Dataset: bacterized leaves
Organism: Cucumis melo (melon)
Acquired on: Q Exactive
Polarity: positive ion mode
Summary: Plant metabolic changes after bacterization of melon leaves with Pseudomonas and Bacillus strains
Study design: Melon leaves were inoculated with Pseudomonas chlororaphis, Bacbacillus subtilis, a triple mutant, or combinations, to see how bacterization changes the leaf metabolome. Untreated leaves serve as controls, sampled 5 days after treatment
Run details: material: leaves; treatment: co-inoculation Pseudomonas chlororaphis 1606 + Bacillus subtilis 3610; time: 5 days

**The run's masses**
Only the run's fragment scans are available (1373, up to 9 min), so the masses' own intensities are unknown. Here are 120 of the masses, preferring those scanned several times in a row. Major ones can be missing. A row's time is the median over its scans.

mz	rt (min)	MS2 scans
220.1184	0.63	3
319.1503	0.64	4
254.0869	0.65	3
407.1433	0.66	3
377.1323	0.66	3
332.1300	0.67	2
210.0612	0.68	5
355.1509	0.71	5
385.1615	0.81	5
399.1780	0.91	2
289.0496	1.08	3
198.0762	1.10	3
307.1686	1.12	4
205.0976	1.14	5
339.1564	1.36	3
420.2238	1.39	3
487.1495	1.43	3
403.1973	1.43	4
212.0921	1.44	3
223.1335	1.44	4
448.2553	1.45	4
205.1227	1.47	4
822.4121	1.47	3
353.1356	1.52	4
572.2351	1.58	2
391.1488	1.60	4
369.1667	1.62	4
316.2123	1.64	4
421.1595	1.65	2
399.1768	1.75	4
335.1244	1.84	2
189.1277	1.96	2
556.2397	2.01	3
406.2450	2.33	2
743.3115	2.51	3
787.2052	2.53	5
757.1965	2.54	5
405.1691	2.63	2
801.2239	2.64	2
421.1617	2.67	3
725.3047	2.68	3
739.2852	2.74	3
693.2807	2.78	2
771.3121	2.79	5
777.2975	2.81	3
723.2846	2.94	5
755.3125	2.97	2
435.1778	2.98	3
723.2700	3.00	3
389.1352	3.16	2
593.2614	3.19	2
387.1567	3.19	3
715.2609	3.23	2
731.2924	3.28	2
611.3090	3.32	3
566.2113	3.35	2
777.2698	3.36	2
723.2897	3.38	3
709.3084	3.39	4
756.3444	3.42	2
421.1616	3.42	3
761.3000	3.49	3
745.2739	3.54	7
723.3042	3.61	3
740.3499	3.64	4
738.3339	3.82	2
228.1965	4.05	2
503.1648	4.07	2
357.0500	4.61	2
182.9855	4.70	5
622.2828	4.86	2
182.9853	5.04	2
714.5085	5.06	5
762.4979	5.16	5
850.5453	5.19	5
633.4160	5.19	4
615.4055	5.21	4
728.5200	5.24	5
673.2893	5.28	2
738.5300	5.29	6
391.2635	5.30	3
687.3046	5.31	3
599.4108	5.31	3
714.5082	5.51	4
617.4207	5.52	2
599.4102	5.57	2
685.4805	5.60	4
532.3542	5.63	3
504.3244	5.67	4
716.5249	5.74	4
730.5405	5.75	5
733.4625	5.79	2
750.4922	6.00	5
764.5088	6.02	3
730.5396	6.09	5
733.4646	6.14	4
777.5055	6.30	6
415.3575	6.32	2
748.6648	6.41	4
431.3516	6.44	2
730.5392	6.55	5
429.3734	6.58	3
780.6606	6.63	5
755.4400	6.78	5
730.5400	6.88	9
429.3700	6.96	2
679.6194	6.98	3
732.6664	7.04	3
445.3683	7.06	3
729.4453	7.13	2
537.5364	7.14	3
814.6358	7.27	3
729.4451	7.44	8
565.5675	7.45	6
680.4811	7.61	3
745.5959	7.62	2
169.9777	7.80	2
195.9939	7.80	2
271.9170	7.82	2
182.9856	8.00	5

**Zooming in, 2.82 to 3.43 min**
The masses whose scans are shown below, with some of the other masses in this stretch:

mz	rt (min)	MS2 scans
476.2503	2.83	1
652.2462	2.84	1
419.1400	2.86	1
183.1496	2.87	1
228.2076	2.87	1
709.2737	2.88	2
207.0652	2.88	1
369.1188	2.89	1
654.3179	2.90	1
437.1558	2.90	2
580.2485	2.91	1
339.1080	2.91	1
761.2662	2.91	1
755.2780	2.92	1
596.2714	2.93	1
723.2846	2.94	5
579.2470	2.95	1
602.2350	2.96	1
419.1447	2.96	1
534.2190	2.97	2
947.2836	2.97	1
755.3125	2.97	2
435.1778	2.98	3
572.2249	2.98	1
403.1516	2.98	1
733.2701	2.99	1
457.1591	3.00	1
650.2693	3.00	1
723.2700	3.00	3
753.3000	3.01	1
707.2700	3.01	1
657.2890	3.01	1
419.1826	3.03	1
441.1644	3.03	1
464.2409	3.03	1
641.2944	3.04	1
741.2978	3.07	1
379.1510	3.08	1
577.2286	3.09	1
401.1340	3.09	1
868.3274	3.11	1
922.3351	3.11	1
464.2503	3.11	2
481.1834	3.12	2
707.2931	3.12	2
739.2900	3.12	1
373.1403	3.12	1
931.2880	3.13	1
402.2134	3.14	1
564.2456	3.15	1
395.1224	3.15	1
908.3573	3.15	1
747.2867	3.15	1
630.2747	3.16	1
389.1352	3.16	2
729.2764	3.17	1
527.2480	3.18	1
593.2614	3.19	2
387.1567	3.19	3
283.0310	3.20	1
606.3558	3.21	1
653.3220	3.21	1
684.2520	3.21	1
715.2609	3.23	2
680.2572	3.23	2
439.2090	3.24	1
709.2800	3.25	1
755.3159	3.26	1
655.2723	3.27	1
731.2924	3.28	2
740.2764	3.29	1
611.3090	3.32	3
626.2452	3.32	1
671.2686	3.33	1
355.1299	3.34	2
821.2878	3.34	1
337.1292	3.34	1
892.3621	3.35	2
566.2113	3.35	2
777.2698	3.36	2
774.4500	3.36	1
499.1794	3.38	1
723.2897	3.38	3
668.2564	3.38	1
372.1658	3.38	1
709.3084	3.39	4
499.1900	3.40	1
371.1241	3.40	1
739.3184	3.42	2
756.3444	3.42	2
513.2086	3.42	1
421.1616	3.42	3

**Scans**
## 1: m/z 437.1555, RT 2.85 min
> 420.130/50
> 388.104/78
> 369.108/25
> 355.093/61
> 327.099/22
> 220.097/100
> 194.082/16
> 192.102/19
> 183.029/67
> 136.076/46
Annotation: Neutral losses: NH3 to 420.130. Best ion formula, uncertain: C20H25N2O9+. Confidence 0.76.

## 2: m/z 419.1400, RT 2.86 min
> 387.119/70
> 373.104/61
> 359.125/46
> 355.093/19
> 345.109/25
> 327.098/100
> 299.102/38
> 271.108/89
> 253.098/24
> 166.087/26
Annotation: By mass alone: 166.087 C9H12NO2+.

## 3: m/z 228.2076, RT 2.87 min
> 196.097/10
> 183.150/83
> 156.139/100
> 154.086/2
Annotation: Neutral losses: C2H7N to 183.150. Best ion formula, uncertain: C12H26N3O+. This scan alone may not settle the call. Confidence 0.84.

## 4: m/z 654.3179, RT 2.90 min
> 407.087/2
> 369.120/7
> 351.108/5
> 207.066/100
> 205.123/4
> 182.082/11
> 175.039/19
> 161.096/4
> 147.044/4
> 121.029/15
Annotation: Formula candidates: C29H54NO11P2+, score 0.12.

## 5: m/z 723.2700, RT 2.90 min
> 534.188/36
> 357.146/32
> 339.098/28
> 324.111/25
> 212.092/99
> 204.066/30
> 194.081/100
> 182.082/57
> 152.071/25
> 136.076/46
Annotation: By mass alone: 152.071 C8H10NO2+, 136.076 C8H10NO+.

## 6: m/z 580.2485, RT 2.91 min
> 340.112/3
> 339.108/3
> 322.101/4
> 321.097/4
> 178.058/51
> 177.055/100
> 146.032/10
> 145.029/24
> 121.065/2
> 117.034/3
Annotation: Best ion formula, uncertain: C29H39O12+. What was isolated is the M+1 isotope of that ion. Confidence 0.55.

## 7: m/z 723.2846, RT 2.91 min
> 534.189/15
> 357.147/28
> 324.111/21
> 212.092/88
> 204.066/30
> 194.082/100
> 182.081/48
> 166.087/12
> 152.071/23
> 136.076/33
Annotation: By mass alone: 152.071 C8H10NO2+, 136.076 C8H10NO+.

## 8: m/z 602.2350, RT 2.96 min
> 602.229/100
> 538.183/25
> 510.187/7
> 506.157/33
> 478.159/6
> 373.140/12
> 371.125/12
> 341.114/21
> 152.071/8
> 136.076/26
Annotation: By mass alone: 152.071 C8H10NO2+, 136.076 C8H10NO+. Formula candidates: C29H36N3O11+, score 0.31.

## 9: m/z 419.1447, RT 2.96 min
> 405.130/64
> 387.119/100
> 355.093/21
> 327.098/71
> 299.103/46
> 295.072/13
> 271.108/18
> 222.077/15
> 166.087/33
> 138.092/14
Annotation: Neutral losses: CH4O to 387.119. Best ion formula, uncertain: C20H23N2O8+. Confidence 0.63.

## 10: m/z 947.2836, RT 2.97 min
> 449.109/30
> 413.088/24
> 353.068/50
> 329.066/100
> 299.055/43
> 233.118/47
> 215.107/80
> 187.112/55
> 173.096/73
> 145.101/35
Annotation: By mass alone: 145.101 C11H13+.

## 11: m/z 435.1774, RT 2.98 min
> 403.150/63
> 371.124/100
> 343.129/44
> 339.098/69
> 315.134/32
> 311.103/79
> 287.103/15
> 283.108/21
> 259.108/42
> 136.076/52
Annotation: Neutral losses: CH4O to 403.150. Ion C21H27N2O8+, likely [M+H]+ of C21H26N2O8; structure open. Confidence 0.81.

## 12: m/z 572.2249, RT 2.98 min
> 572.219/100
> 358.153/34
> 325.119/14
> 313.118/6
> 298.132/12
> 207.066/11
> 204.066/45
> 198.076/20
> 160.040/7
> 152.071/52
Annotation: By mass alone: 152.071 C8H10NO2+. Formula candidates: C28H34N3O10+, score 0.15.

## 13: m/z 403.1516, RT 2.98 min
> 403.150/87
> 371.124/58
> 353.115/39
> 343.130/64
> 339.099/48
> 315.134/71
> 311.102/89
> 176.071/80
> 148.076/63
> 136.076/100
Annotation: Neutral losses: CH4O to 371.124, C2H4O2 to 343.130. Ion C20H23N2O7+, likely [M+H]+ of C20H22N2O7; structure open. Confidence 0.81.

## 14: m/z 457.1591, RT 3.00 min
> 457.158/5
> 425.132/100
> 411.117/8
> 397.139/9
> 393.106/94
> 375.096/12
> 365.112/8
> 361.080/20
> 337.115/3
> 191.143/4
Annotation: Appears at about the same time as scan 11, and together they fit one molecule, C21H26N2O8, as [M+H]+ there and [M+Na]+ here. So this ion is probably C21H26N2NaO8+.

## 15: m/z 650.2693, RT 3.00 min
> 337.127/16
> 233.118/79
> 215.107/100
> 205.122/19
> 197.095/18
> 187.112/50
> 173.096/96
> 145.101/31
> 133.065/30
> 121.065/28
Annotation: By mass alone: 145.101 C11H13+, 121.065 C8H9O+.

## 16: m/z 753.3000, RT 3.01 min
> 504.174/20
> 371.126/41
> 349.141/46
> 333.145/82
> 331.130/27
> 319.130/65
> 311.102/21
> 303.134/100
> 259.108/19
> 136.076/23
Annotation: By mass alone: 136.076 C8H10NO+. Formula candidates: C38H49N4O8S2+, score 0.36.

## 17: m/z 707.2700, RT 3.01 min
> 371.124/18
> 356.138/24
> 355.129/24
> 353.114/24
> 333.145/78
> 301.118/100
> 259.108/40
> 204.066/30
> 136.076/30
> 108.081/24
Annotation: By mass alone: 136.076 C8H10NO+, 108.081 C7H10N+.

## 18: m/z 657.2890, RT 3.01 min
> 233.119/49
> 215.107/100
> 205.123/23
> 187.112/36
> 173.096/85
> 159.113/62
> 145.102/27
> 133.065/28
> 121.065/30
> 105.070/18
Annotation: By mass alone: 159.113 C7H15N2O2+, 145.102 C11H13+, 121.065 C8H9O+, 105.070 C8H9+.

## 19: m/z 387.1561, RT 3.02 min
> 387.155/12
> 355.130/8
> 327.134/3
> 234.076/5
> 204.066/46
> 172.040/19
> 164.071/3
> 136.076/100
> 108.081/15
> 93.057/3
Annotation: By mass alone: 136.076 C8H10NO+, 108.081 C7H10N+. Formula candidates: C20H23N2O6+, score 0.86. Top candidate: [M+H]+ of C20H22N2O6.

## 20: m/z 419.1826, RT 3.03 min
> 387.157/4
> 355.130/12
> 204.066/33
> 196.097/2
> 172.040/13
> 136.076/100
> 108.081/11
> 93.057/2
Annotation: By mass alone: 136.076 C8H10NO+, 108.081 C7H10N+. Formula candidates: C21H27N2O7+, score 0.67. Top candidate: [M+H]+ of C21H26N2O7.

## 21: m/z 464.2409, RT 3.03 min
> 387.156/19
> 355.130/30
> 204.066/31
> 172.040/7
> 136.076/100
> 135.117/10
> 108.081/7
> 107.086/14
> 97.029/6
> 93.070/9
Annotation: By mass alone: 136.076 C8H10NO+, 135.117 C10H15+, 108.081 C7H10N+, 107.086 C8H11+, 93.070 C7H9+. Formula candidates: C21H39NO8P+, score 0.54. Top candidate: [M+H]+ of C21H38NO8P.

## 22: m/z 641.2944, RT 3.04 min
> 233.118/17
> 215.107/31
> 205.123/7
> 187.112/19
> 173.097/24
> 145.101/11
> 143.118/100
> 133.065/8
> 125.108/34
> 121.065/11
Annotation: By mass alone: 145.101 C11H13+, 143.118 C7H15N2O+, 125.108 C7H13N2+, 121.065 C8H9O+. Formula candidates: C30H45N2O13+, score 0.12.

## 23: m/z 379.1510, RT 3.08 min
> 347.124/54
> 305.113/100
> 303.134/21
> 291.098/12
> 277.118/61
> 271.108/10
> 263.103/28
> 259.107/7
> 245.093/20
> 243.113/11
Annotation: Neutral losses: CH4O to 347.124. Ion C18H23N2O7+, likely [M+H]+ of C18H22N2O7; structure open. Confidence 0.86.

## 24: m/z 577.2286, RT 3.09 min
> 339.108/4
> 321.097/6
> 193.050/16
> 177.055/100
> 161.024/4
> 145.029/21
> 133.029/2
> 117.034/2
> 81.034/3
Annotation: Best ion formula, uncertain: C29H37O12+. Confidence 0.87.

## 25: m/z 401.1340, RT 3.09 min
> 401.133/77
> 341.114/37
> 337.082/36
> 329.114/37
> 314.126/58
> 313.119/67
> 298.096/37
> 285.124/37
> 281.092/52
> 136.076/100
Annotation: Elutes with scan 23, and together they fit one molecule, C18H22N2O7, as [M+H]+ there and [M+Na]+ here. So this ion is probably C18H22N2NaO7+.

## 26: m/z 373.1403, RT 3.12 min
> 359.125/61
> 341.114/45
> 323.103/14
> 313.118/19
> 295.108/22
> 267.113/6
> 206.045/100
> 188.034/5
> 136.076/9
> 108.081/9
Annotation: Neutral losses: CH4O to 341.114, C2H4O2 to 313.118. Ion C19H21N2O6+, likely [M+H]+ of C19H20N2O6; structure open. Confidence 0.86.

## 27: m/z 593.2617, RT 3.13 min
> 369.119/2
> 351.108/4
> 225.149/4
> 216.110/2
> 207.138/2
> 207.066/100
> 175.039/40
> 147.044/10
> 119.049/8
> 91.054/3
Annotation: Best ion formula, uncertain: C30H41O12+. Confidence 0.84.

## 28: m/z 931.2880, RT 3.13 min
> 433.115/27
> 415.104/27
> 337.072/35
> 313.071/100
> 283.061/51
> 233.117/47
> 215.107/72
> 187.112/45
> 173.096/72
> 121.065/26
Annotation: By mass alone: 121.065 C8H9O+.

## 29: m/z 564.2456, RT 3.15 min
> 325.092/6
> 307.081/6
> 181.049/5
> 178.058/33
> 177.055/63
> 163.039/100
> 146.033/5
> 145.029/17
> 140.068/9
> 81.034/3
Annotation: Ion C28H38NO11+, likely [M+NH4]+ of C28H34O11; structure open. Confidence 0.76.

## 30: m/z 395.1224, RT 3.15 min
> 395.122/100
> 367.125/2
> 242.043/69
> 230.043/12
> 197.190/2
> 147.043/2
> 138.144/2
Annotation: Comes out with scan 26, and the two masses fit one molecule, C19H20N2O6, as [M+H]+ there and [M+Na]+ here. The ion is then C19H20N2NaO6+.

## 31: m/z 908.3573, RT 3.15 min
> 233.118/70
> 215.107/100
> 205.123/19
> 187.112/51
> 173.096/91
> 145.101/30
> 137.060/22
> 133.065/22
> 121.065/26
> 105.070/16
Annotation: By mass alone: 145.101 C11H13+, 121.065 C8H9O+, 105.070 C8H9+.

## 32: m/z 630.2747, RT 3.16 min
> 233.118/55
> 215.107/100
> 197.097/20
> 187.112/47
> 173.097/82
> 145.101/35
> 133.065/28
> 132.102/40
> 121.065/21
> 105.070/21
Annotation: By mass alone: 145.101 C11H13+, 132.102 C6H14NO2+, 121.065 C8H9O+, 105.070 C8H9+. Formula candidates: C29H44NO14+, score 0.28.

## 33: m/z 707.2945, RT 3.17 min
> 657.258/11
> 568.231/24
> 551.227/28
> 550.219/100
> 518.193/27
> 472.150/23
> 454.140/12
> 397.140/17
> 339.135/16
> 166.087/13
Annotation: Ion C36H43N4O11+, likely [M+H]+ of C36H42N4O11; structure open. Confidence 0.76.

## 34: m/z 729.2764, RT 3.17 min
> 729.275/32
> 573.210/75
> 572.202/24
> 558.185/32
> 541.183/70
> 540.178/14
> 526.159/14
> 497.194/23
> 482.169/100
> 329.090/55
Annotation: Appears at about the same time as scan 33, and the two masses fit one molecule, C36H42N4O11, as [M+H]+ there and [M+Na]+ here. That would make the ion C36H42N4NaO11+.

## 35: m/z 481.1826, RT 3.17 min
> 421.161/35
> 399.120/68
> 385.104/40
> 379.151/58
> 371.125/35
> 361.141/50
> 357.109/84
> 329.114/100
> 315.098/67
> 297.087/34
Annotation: Neutral losses: C2H4O2 to 421.161. Best ion formula, uncertain: C22H29N2O10+. Confidence 0.63.

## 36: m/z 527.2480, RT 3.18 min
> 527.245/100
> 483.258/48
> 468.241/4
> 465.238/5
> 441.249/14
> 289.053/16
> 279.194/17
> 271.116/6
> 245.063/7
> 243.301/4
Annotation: Neutral losses: CO2 to 483.258, C3H2O3 to 441.249. Ion C24H40NaO11+, likely [M+Na]+ of C24H40O11; structure open. Confidence 0.74.

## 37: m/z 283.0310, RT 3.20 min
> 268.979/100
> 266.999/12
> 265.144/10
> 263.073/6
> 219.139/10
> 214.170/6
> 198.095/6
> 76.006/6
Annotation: Reads as inorganic or metal-containing ion. This scan alone may not settle the call. Confidence 0.78.

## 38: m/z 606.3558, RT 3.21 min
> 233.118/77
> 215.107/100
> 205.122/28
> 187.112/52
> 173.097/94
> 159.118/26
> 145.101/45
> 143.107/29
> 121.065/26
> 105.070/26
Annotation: By mass alone: 159.118 C12H15+, 145.101 C11H13+, 143.107 C8H15O2+, 121.065 C8H9O+, 105.070 C8H9+. Formula candidates: C33H53NO7P+, score 0.46.

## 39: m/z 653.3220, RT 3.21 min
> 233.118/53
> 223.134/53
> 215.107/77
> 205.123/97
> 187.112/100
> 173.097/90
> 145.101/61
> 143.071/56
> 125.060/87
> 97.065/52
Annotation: By mass alone: 145.101 C11H13+, 143.071 C7H11O3+, 125.060 C7H9O2+, 97.065 C6H9O+.

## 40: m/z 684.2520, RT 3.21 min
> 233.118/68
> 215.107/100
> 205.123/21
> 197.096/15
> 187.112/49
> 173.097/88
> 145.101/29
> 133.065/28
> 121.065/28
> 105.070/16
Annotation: Best ion formula, uncertain: C31H42NO16+. Confidence 0.66.

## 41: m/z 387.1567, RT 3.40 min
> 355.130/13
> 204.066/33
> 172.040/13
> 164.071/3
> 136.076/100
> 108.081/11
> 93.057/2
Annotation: Neutral losses: CH4O to 355.130. Ion C20H23N2O6+, likely [M+H]+ of C20H22N2O6; structure open. This ion alone may not settle the call. Confidence 0.79.

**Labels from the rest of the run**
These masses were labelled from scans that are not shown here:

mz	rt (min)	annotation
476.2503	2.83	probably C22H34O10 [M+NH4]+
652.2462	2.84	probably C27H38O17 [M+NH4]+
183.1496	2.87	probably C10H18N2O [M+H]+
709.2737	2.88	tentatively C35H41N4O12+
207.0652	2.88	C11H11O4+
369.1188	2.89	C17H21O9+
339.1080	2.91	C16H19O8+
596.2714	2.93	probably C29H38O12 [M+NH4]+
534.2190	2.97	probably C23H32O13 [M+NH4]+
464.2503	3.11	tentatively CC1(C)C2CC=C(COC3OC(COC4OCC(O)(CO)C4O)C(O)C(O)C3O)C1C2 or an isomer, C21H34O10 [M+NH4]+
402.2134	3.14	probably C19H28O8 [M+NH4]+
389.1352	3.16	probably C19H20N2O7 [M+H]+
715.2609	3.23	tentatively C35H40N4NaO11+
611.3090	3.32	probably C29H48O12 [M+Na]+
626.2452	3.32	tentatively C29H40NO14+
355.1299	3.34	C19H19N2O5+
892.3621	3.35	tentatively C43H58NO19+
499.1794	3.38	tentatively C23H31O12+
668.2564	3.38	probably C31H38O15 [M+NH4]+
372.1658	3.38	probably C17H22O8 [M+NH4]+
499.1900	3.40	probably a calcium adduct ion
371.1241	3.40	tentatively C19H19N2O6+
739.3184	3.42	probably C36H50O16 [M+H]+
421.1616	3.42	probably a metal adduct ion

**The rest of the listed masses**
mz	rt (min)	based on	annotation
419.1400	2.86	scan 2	unknown
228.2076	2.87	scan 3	tentatively C12H26N3O+
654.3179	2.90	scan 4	unknown
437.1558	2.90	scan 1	tentatively C20H25N2O9+
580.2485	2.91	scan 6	perhaps an isotope peak of C29H39O12+
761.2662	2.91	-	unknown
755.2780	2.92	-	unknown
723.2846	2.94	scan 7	unknown
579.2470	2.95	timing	probably [M+H]+ of the molecule that gives 596.2714 (C29H38O12)
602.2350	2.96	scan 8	unknown
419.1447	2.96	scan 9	tentatively C20H23N2O8+
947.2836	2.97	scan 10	unknown
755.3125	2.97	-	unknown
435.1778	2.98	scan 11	probably C21H26N2O8 [M+H]+
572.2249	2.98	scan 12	unknown
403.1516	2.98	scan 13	probably C20H22N2O7 [M+H]+
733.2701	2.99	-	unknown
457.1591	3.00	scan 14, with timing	probably [M+Na]+ of the molecule that gives 435.1778 (C21H26N2O8)
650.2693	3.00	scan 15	unknown
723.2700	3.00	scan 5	unknown
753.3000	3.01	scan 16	unknown
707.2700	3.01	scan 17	unknown
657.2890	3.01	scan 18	unknown
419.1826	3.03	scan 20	unknown
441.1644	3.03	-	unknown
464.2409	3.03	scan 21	unknown
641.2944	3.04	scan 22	unknown
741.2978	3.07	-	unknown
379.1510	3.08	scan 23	probably C18H22N2O7 [M+H]+
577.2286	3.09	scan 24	tentatively C29H37O12+
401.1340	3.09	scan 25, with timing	probably [M+Na]+ of the molecule that gives 379.1510 (C18H22N2O7)
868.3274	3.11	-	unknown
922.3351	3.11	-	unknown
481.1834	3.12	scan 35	tentatively C22H29N2O10+
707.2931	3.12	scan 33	probably C36H42N4O11 [M+H]+
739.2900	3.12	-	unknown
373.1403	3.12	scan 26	probably C19H20N2O6 [M+H]+
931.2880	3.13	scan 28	unknown
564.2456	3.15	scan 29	probably C28H34O11 [M+NH4]+
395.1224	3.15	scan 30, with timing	probably [M+Na]+ of the molecule that gives 373.1403 (C19H20N2O6)
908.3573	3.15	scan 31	unknown
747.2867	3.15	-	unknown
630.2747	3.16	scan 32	unknown
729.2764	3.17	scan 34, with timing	probably [M+Na]+ of the molecule that gives 707.2931 (C36H42N4O11)
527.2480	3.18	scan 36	probably C24H40O11 [M+Na]+
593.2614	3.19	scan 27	tentatively C30H41O12+
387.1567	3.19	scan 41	probably C20H22N2O6 [M+H]+
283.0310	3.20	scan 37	probably an inorganic or metal-containing ion
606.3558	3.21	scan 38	unknown
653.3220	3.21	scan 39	unknown
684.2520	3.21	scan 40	tentatively C31H42NO16+
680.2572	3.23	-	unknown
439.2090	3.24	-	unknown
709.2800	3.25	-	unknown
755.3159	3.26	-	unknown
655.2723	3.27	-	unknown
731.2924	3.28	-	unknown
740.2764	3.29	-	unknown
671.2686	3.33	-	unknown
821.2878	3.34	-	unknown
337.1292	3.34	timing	probably [M+H-H2O]+ of the molecule that gives 372.1658 (C17H22O8)
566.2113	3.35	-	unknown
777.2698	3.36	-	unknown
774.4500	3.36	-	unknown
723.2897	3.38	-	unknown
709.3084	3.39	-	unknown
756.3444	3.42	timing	probably [M+NH4]+ of the molecule that gives 739.3184 (C36H50O16)
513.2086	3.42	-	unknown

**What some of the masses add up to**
- At 2.93 min, 2 masses probably come from one molecule, C29H38O12: 596.2714 [M+NH4]+ and 579.2470 [M+H]+.
- At 2.98 min, 2 masses probably come from one molecule, C21H26N2O8: 435.1778 [M+H]+ and 457.1591 [M+Na]+.
- At 3.08 min, 2 masses probably come from one molecule, C18H22N2O7: 379.1510 [M+H]+ and 401.1340 [M+Na]+.
- At 3.12 min, 2 masses probably come from one molecule, C36H42N4O11: 707.2931 [M+H]+ and 729.2764 [M+Na]+.
- At 3.12 min, 2 masses probably come from one molecule, C19H20N2O6: 373.1403 [M+H]+ and 395.1224 [M+Na]+.
- At 3.38 min, 2 masses probably come from one molecule, C17H22O8: 372.1658 [M+NH4]+ and 337.1292 [M+H-H2O]+.
- At 3.42 min, 2 masses probably come from one molecule, C36H50O16: 739.3184 [M+H]+ and 756.3444 [M+NH4]+.